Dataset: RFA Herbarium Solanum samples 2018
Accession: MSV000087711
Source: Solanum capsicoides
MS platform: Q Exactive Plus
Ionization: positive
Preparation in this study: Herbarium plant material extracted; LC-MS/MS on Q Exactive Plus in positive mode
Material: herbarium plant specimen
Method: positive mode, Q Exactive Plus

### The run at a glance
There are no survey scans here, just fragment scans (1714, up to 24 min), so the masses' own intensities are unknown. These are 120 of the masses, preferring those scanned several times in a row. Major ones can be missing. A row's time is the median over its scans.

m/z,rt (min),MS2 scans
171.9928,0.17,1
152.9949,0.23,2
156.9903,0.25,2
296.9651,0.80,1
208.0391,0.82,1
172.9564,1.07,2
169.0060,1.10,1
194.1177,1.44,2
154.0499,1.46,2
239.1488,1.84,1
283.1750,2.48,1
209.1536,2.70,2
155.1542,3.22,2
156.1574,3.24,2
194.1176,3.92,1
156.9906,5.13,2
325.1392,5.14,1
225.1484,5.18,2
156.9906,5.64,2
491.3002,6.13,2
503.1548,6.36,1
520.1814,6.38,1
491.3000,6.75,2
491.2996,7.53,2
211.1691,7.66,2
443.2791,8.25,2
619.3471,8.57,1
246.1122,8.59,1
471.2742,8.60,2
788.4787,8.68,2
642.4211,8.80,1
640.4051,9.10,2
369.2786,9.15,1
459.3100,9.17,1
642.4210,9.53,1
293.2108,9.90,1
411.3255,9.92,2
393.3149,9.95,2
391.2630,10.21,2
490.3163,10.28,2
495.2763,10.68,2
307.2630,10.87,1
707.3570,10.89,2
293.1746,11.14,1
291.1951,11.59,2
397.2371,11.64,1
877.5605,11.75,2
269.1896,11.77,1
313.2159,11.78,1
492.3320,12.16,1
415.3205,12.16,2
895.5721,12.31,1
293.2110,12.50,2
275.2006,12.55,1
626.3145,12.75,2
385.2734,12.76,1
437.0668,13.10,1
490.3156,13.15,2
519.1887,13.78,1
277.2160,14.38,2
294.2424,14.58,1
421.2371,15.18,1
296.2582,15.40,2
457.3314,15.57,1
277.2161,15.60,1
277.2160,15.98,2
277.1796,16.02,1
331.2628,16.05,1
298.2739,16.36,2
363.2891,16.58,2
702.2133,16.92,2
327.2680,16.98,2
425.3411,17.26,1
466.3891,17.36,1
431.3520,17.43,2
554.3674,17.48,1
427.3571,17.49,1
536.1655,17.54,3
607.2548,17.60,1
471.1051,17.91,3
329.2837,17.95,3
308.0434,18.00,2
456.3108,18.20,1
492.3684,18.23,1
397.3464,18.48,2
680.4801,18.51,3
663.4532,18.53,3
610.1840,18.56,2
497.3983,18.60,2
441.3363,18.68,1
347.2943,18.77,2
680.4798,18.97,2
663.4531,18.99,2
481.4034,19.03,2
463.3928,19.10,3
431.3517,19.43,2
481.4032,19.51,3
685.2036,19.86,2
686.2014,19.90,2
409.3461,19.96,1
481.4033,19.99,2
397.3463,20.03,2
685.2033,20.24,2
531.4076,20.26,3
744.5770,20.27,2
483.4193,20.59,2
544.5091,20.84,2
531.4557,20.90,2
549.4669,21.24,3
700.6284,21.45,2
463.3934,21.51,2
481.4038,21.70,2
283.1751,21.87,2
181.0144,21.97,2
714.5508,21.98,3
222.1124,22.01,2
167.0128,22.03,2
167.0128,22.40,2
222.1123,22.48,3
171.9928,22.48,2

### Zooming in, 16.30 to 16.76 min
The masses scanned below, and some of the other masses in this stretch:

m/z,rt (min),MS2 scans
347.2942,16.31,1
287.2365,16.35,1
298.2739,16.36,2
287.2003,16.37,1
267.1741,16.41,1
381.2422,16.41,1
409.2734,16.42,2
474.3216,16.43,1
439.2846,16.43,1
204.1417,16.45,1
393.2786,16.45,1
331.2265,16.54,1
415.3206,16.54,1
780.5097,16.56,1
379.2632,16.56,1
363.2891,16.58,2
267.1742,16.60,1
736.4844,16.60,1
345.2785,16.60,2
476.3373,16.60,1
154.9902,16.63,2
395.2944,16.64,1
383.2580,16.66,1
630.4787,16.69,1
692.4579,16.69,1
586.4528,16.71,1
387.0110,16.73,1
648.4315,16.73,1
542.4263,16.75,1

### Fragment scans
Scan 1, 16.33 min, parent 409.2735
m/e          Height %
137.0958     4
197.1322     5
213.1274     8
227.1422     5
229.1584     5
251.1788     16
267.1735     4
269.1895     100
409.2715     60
The ion is C27H37O3+.
Assigned peaks: 409.2715 = precursor | 269.1895 = C19H25O+ (C8H12O2 lost) | 267.1735 = C19H23O+ (C8H14O2 lost) | 251.1788 = C19H23+ (C8H14O3 lost) | 229.1584 = C16H21O+ (C11H16O2 lost) | 227.1422 = C16H19O+ (C11H18O2 lost) | 213.1274 = C15H17O+ (C12H20O2 lost) | 197.1322 = C15H17+ | 137.0958 = C9H13O+

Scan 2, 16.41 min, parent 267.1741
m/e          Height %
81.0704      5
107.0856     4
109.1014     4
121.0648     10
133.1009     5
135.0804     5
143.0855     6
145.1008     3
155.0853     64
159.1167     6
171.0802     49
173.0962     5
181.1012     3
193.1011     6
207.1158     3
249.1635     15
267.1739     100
The ion is C19H23O+.
Assigned peaks: 267.1739 = precursor | 249.1635 = C19H21+ (H2O lost) | 207.1158 = C16H15+ (C3H8O lost) | 193.1011 = C15H13+ (C4H10O lost) | 181.1012 = C14H13+ (C5H10O lost) | 173.0962 = C12H13O+ (C7H10 lost) | 171.0802 = C12H11O+ (C7H12 lost) | 159.1167 = C12H15+ (C7H8O lost) | 155.0853 = C12H11+ (C7H12O lost) | 145.1008 = C11H13+ (C8H10O lost) | 143.0855 = C11H11+ (C8H12O lost) | 135.0804 = C9H11O+ (C10H12 lost) | 133.1009 = C10H13+ (C9H10O lost) | 121.0648 = C8H9O+ (C11H14 lost) | 109.1014 = C8H13+ (C11H10O lost) | 107.0856 = C8H11+ (C11H12O lost) | 81.0704 = C6H9+ (C13H14O lost)

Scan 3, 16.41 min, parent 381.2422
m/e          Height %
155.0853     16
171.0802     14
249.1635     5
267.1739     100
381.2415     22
The ion is C25H33O3+.
Assigned peaks: 381.2415 = precursor | 267.1739 = C19H23O+ (C6H10O2 lost) | 249.1635 = C19H21+ (C6H12O3 lost) | 171.0802 = C12H11O+ | 155.0853 = C12H11+

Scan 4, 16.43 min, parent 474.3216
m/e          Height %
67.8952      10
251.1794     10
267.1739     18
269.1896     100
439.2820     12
Ion formula probably C28H44NO5+.
Assigned peaks: 269.1896 = C19H25O+ | 267.1739 = C19H23O+ | 251.1794 = C19H23+

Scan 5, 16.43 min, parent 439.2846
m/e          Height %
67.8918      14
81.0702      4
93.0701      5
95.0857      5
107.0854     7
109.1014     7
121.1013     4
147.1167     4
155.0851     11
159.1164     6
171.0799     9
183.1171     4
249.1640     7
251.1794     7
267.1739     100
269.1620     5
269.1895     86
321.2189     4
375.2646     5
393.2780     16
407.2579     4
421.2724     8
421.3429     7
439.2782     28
The ion is C28H39O4+.
Assigned peaks: 421.2724 = C28H37O3+ (H2O lost) | 407.2579 = C27H35O3+ (CH4O lost) | 393.2780 = C27H37O2+ (CH2O2 lost) | 269.1895 = C19H25O+ (C9H14O3 lost) | 267.1739 = C19H23O+ (C9H16O3 lost) | 251.1794 = C19H23+ (C9H16O4 lost) | 249.1640 = C19H21+ (C9H18O4 lost) | 183.1171 = C14H15+ | 171.0799 = C12H11O+ | 159.1164 = C12H15+ | 155.0851 = C12H11+ | 147.1167 = C11H15+ | 109.1014 = C8H13+ | 107.0854 = C8H11+ | 95.0857 = C7H11+ | 93.0701 = C7H9+ | 81.0702 = C6H9+

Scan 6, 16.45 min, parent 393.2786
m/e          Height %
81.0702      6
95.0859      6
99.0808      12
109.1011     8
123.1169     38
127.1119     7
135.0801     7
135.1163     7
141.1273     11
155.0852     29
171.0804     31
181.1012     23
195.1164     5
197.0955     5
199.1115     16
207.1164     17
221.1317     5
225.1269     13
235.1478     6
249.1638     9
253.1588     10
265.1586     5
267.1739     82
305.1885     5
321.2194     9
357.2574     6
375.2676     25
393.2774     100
The ion is C27H37O2+.
Assigned peaks: 393.2774 = precursor | 375.2676 = C27H35O+ (H2O lost) | 357.2574 = C27H33+ (2 H2O lost) | 267.1739 = C19H23O+ (C8H14O lost) | 265.1586 = C19H21O+ (C8H16O lost) | 253.1588 = C18H21O+ (C9H16O lost) | 249.1638 = C19H21+ (C8H16O2 lost) | 235.1478 = C18H19+ (C9H18O2 lost) | 225.1269 = C16H17O+ (C11H20O lost) | 221.1317 = C17H17+ (C10H20O2 lost) | 207.1164 = C16H15+ (C11H22O2 lost) | 199.1115 = C14H15O+ (C13H22O lost) | 197.0955 = C14H13O+ (C13H24O lost) | 195.1164 = C15H15+ (C12H22O2 lost) | 181.1012 = C14H13+ | 171.0804 = C12H11O+ | 155.0852 = C12H11+ | 141.1273 = C9H17O+ | 135.1163 = C10H15+ | 135.0801 = C9H11O+ | 127.1119 = C8H15O+ | 123.1169 = C9H15+ | 109.1011 = C8H13+ | 99.0808 = C6H11O+ | 95.0859 = C7H11+ | 81.0702 = C6H9+

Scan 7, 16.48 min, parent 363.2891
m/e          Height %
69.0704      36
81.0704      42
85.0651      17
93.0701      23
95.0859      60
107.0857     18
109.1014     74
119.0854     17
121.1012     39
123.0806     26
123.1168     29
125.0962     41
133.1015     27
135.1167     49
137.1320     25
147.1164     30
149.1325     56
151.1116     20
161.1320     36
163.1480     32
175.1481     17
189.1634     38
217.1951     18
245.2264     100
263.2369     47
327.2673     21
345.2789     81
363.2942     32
The ion is C23H39O3+.
Assigned peaks: 345.2789 = C23H37O2+ (H2O lost) | 327.2673 = C23H35O+ (2 H2O lost) | 263.2369 = C18H31O+ (C5H8O2 lost) | 245.2264 = C18H29+ (C5H10O3 lost) | 217.1951 = C16H25+ (C7H14O3 lost) | 189.1634 = C14H21+ (C9H18O3 lost) | 175.1481 = C13H19+ (C10H20O3 lost) | 163.1480 = C12H19+ | 161.1320 = C12H17+ | 151.1116 = C10H15O+ | 149.1325 = C11H17+ | 147.1164 = C11H15+ | 137.1320 = C10H17+ | 135.1167 = C10H15+ | 133.1015 = C10H13+ | 125.0962 = C8H13O+ | 123.1168 = C9H15+ | 123.0806 = C8H11O+ | 119.0854 = C9H11+ | 109.1014 = C8H13+ | 107.0857 = C8H11+ | 95.0859 = C7H11+ | 93.0701 = C7H9+ | 85.0651 = C5H9O+ | 81.0704 = C6H9+ | 69.0704 = C5H9+

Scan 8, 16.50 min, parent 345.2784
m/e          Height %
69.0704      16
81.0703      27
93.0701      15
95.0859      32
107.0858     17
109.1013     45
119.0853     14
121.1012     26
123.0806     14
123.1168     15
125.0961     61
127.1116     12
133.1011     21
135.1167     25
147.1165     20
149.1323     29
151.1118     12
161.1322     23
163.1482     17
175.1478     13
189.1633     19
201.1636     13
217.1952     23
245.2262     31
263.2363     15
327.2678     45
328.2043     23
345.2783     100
The ion is C23H37O2+.
Assigned peaks: 345.2783 = precursor | 327.2678 = C23H35O+ (H2O lost) | 263.2363 = C18H31O+ (C5H6O lost) | 245.2262 = C18H29+ (C5H8O2 lost) | 217.1952 = C16H25+ (C7H12O2 lost) | 201.1636 = C15H21+ (C8H16O2 lost) | 189.1633 = C14H21+ (C9H16O2 lost) | 175.1478 = C13H19+ (C10H18O2 lost) | 163.1482 = C12H19+ (C11H18O2 lost) | 161.1322 = C12H17+ (C11H20O2 lost) | 151.1118 = C10H15O+ (C13H22O lost) | 149.1323 = C11H17+ (C12H20O2 lost) | 147.1165 = C11H15+ (C12H22O2 lost) | 135.1167 = C10H15+ | 133.1011 = C10H13+ | 127.1116 = C8H15O+ | 125.0961 = C8H13O+ | 123.1168 = C9H15+ | 123.0806 = C8H11O+ | 119.0853 = C9H11+ | 109.1013 = C8H13+ | 107.0858 = C8H11+ | 95.0859 = C7H11+ | 93.0701 = C7H9+ | 81.0703 = C6H9+ | 69.0704 = C5H9+

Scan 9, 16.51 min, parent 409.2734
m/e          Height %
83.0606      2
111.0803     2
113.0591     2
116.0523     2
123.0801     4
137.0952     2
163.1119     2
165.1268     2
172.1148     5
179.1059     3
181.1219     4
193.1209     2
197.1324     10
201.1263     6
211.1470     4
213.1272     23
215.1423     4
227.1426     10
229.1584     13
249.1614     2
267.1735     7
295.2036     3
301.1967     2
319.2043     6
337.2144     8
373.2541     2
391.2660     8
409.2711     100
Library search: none. Formula candidates: C27H37O3+ 0.95. If C27H37O3+: peaks explained: 267.1735 C19H23O+, 229.1584 C16H21O+, 227.1426 C16H19O+, 215.1423 C15H19O+, 213.1272 C15H17O+, 197.1324 C15H17+, 181.1219 C11H17O2+, 179.1059 C11H15O2+, 165.1268 C11H17O+, 163.1119 C11H15O+, 137.0952 C9H13O+, 123.0801 C8H11O+, 113.0591 C6H9O2+, 111.0803 C7H11O+.

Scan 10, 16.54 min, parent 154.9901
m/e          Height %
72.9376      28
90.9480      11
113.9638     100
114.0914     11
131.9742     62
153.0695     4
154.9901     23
Likely inorganic or metal-containing ion.

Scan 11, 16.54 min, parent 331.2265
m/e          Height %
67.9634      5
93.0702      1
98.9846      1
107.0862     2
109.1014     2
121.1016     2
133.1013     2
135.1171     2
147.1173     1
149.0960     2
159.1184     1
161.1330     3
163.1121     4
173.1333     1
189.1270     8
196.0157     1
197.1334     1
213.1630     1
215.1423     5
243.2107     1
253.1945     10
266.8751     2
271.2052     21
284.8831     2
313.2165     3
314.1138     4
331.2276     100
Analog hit: 7-oxo-13-epi-pimara-8,15-dien-18-oic acid | C=CC1(C)CCC2=C(C1)C(=O)CC1C(C)(C(=O)O)CCCC21C | [M+H]+ | delta +14.0157 | +CH2. Likely C21H30O3, observed as [M+H]+. Treat the relationship as a lead only.
Assigned peaks: 331.2276 = precursor | 313.2165 = C21H29O2+ (H2O lost) | 271.2052 = C19H27O+ (C2H4O2 lost) | 253.1945 = C19H25+ (C2H6O3 lost) | 243.2107 = C18H27+ (C3H4O3 lost) | 215.1423 = C15H19O+ (C6H12O2 lost) | 213.1630 = C16H21+ (C5H10O3 lost) | 197.1334 = C15H17+ (C6H14O3 lost) | 189.1270 = C13H17O+ (C8H14O2 lost) | 173.1333 = C13H17+ (C8H14O3 lost) | 163.1121 = C11H15O+ (C10H16O2 lost) | 161.1330 = C12H17+ (C9H14O3 lost) | 149.0960 = C10H13O+ (C11H18O2 lost) | 147.1173 = C11H15+ (C10H16O3 lost) | 135.1171 = C10H15+ (C11H16O3 lost) | 109.1014 = C8H13+ | 107.0862 = C8H11+ | 93.0702 = C7H9+

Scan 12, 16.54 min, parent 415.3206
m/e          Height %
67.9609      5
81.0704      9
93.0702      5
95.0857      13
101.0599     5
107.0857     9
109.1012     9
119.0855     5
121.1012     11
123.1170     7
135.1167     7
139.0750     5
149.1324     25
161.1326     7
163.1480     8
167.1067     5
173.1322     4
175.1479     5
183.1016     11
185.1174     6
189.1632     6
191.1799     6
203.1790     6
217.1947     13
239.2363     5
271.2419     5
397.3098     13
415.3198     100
The ion is C27H43O3+.
Assigned peaks: 415.3198 = precursor | 397.3098 = C27H41O2+ (H2O lost) | 271.2419 = C20H31+ (C7H12O3 lost) | 239.2363 = C16H31O+ (C11H12O2 lost) | 217.1947 = C16H25+ (C11H18O3 lost) | 203.1790 = C15H23+ | 191.1799 = C14H23+ | 189.1632 = C14H21+ | 185.1174 = C10H17O3+ | 183.1016 = C10H15O3+ | 175.1479 = C13H19+ | 173.1322 = C13H17+ | 167.1067 = C10H15O2+ | 163.1480 = C12H19+ | 161.1326 = C12H17+ | 149.1324 = C11H17+ | 139.0750 = C8H11O2+ | 135.1167 = C10H15+ | 123.1170 = C9H15+ | 119.0855 = C9H11+ | 109.1012 = C8H13+ | 107.0857 = C8H11+ | 101.0599 = C5H9O2+ | 95.0857 = C7H11+ | 93.0702 = C7H9+ | 81.0704 = C6H9+

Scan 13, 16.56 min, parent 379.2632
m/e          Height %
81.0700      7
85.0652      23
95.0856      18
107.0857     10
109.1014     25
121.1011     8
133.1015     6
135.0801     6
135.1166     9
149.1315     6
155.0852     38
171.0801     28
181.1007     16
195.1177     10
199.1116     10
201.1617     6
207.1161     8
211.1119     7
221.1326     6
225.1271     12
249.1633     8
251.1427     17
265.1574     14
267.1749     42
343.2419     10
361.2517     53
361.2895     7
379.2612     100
The ion is C26H35O2+.
Assigned peaks: 379.2612 = precursor | 361.2517 = C26H33O+ (H2O lost) | 343.2419 = C26H31+ (2 H2O lost) | 267.1749 = C19H23O+ (C7H12O lost) | 251.1427 = C18H19O+ (C8H16O lost) | 249.1633 = C19H21+ (C7H14O2 lost) | 225.1271 = C16H17O+ (C10H18O lost) | 221.1326 = C17H17+ (C9H18O2 lost) | 211.1119 = C15H15O+ (C11H20O lost) | 207.1161 = C16H15+ (C10H20O2 lost) | 199.1116 = C14H15O+ (C12H20O lost) | 195.1177 = C15H15+ (C11H20O2 lost) | 181.1007 = C14H13+ (C12H22O2 lost) | 171.0801 = C12H11O+ | 155.0852 = C12H11+ | 149.1315 = C11H17+ | 135.1166 = C10H15+ | 135.0801 = C9H11O+ | 133.1015 = C10H13+ | 109.1014 = C8H13+ | 107.0857 = C8H11+ | 95.0856 = C7H11+ | 85.0652 = C5H9O+ | 81.0700 = C6H9+

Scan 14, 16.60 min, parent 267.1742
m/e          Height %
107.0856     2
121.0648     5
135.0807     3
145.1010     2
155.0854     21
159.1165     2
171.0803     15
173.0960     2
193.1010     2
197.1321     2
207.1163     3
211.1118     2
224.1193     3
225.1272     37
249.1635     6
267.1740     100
The ion is C19H23O+.
Assigned peaks: 267.1740 = precursor | 249.1635 = C19H21+ (H2O lost) | 225.1272 = C16H17O+ (C3H6 lost) | 211.1118 = C15H15O+ (C4H8 lost) | 207.1163 = C16H15+ (C3H8O lost) | 197.1321 = C15H17+ (C4H6O lost) | 193.1010 = C15H13+ (C4H10O lost) | 173.0960 = C12H13O+ (C7H10 lost) | 171.0803 = C12H11O+ (C7H12 lost) | 159.1165 = C12H15+ (C7H8O lost) | 155.0854 = C12H11+ (C7H12O lost) | 145.1010 = C11H13+ (C8H10O lost) | 135.0807 = C9H11O+ (C10H12 lost) | 121.0648 = C8H9O+ (C11H14 lost) | 107.0856 = C8H11+ (C11H12O lost)

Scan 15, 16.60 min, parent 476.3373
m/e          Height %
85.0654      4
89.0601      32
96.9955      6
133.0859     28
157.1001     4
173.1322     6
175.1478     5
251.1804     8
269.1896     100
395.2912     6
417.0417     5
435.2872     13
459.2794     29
Ion formula probably C28H46NO5+.
Ranked candidates for C28H42O5 [M+NH4]+: CCCCCCC(=O)OC1C=C2CC(OC(C)=O)CCC2(C)C2CCC3(C)C(=O)CCC3C12 7% | CCCCCC(=O)OC1(C(C)=O)CCC2C3CCC4=CC(=O)CCC4(COC)C3CCC21C 5% | none of these 88%
Assigned peaks: 269.1896 = C19H25O+ | 251.1804 = C19H23+ | 175.1478 = C13H19+ | 173.1322 = C13H17+ | 85.0654 = C5H9O+

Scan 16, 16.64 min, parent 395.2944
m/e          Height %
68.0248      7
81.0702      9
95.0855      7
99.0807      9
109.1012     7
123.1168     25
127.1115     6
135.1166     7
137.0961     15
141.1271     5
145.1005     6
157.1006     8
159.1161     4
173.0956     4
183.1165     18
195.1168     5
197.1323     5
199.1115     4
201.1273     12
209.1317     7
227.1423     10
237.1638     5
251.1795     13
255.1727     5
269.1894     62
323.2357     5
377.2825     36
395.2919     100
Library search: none. No formula scored well. Fragments with one fitting formula: 141.1271 C9H17O+, 137.0961 C9H13O+, 135.1166 C10H15+, 127.1115 C8H15O+, 123.1168 C9H15+, 109.1012 C8H13+, 99.0807 C6H11O+, 95.0855 C7H11+, 81.0702 C6H9+, 68.0248 C2H2N3+.

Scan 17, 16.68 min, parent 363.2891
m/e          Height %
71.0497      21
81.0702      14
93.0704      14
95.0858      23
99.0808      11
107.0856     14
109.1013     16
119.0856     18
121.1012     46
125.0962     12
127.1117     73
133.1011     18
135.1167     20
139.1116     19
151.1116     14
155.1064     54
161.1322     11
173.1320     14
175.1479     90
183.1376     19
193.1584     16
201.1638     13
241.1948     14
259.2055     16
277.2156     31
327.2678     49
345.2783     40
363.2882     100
Ion formula probably C23H39O3+.
Assigned peaks: 363.2882 = precursor | 345.2783 = C23H37O2+ (H2O lost) | 327.2678 = C23H35O+ (2 H2O lost) | 277.2156 = C18H29O2+ (C5H10O lost) | 259.2055 = C18H27O+ (C5H12O2 lost) | 201.1638 = C15H21+ (C8H18O3 lost) | 193.1584 = C13H21O+ (C10H18O2 lost) | 183.1376 = C11H19O2+ (C12H20O lost) | 175.1479 = C13H19+ (C10H20O3 lost) | 173.1320 = C13H17+ (C10H22O3 lost) | 161.1322 = C12H17+ | 155.1064 = C9H15O2+ | 151.1116 = C10H15O+ | 139.1116 = C9H15O+ | 135.1167 = C10H15+ | 133.1011 = C10H13+ | 127.1117 = C8H15O+ | 125.0962 = C8H13O+ | 119.0856 = C9H11+ | 109.1013 = C8H13+ | 107.0856 = C8H11+ | 99.0808 = C6H11O+ | 95.0858 = C7H11+ | 93.0704 = C7H9+ | 81.0702 = C6H9+ | 71.0497 = C4H7O+

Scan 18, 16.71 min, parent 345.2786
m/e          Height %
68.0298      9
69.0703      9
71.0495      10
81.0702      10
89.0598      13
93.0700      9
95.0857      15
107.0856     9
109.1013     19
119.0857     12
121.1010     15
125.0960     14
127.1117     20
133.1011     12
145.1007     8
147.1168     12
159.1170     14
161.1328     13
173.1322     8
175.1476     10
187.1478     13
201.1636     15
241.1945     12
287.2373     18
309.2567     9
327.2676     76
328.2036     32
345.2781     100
The ion is C23H37O2+.
Assigned peaks: 345.2781 = precursor | 327.2676 = C23H35O+ (H2O lost) | 309.2567 = C23H33+ (2 H2O lost) | 287.2373 = C20H31O+ (C3H6O lost) | 241.1945 = C18H25+ (C5H12O2 lost) | 201.1636 = C15H21+ (C8H16O2 lost) | 187.1478 = C14H19+ (C9H18O2 lost) | 175.1476 = C13H19+ (C10H18O2 lost) | 173.1322 = C13H17+ (C10H20O2 lost) | 161.1328 = C12H17+ (C11H20O2 lost) | 159.1170 = C12H15+ (C11H22O2 lost) | 147.1168 = C11H15+ (C12H22O2 lost) | 145.1007 = C11H13+ | 133.1011 = C10H13+ | 127.1117 = C8H15O+ | 125.0960 = C8H13O+ | 119.0857 = C9H11+ | 109.1013 = C8H13+ | 107.0856 = C8H11+ | 95.0857 = C7H11+ | 93.0700 = C7H9+ | 81.0702 = C6H9+ | 71.0495 = C4H7O+ | 69.0703 = C5H9+

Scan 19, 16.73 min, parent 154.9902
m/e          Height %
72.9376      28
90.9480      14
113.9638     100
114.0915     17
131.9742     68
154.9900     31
Likely inorganic or metal-containing ion.

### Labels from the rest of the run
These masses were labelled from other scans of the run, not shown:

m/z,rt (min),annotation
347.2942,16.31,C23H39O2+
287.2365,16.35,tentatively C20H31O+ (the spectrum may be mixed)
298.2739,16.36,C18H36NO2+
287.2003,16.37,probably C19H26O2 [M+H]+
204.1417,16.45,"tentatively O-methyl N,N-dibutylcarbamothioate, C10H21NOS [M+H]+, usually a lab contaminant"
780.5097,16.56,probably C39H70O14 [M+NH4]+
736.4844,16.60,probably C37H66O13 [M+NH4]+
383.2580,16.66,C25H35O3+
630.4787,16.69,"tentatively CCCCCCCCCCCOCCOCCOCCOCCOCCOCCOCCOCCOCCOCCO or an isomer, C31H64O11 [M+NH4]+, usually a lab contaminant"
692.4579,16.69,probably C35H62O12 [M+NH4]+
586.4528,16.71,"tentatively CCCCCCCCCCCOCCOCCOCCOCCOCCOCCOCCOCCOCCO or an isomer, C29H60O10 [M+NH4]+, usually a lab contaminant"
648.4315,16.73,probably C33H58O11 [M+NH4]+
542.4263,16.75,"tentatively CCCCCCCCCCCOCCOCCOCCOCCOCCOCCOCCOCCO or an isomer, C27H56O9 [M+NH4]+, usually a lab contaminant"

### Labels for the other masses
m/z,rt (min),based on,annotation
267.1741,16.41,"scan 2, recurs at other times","C19H23O+ (perhaps background, or a peak's tail)"
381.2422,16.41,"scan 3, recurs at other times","C25H33O3+ (perhaps background, or a peak's tail)"
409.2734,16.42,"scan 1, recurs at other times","C27H37O3+ (perhaps background, or a peak's tail)"
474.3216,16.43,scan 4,tentatively C28H44NO5+
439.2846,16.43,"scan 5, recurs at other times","C28H39O4+ (perhaps background, or a peak's tail)"
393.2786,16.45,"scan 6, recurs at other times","C27H37O2+ (perhaps background, or a peak's tail)"
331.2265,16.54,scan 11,probably C21H30O3 [M+H]+
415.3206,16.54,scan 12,C27H43O3+
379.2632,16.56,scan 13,C26H35O2+
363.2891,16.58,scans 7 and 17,C23H39O3+
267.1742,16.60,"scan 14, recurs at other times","C19H23O+ (perhaps background, or a peak's tail)"
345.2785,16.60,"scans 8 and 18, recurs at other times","C23H37O2+ (perhaps background, or a peak's tail)"
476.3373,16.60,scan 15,tentatively C28H46NO5+
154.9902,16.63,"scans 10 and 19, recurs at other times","probably an inorganic or metal-containing ion (perhaps background, or a peak's tail)"
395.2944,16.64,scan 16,unknown
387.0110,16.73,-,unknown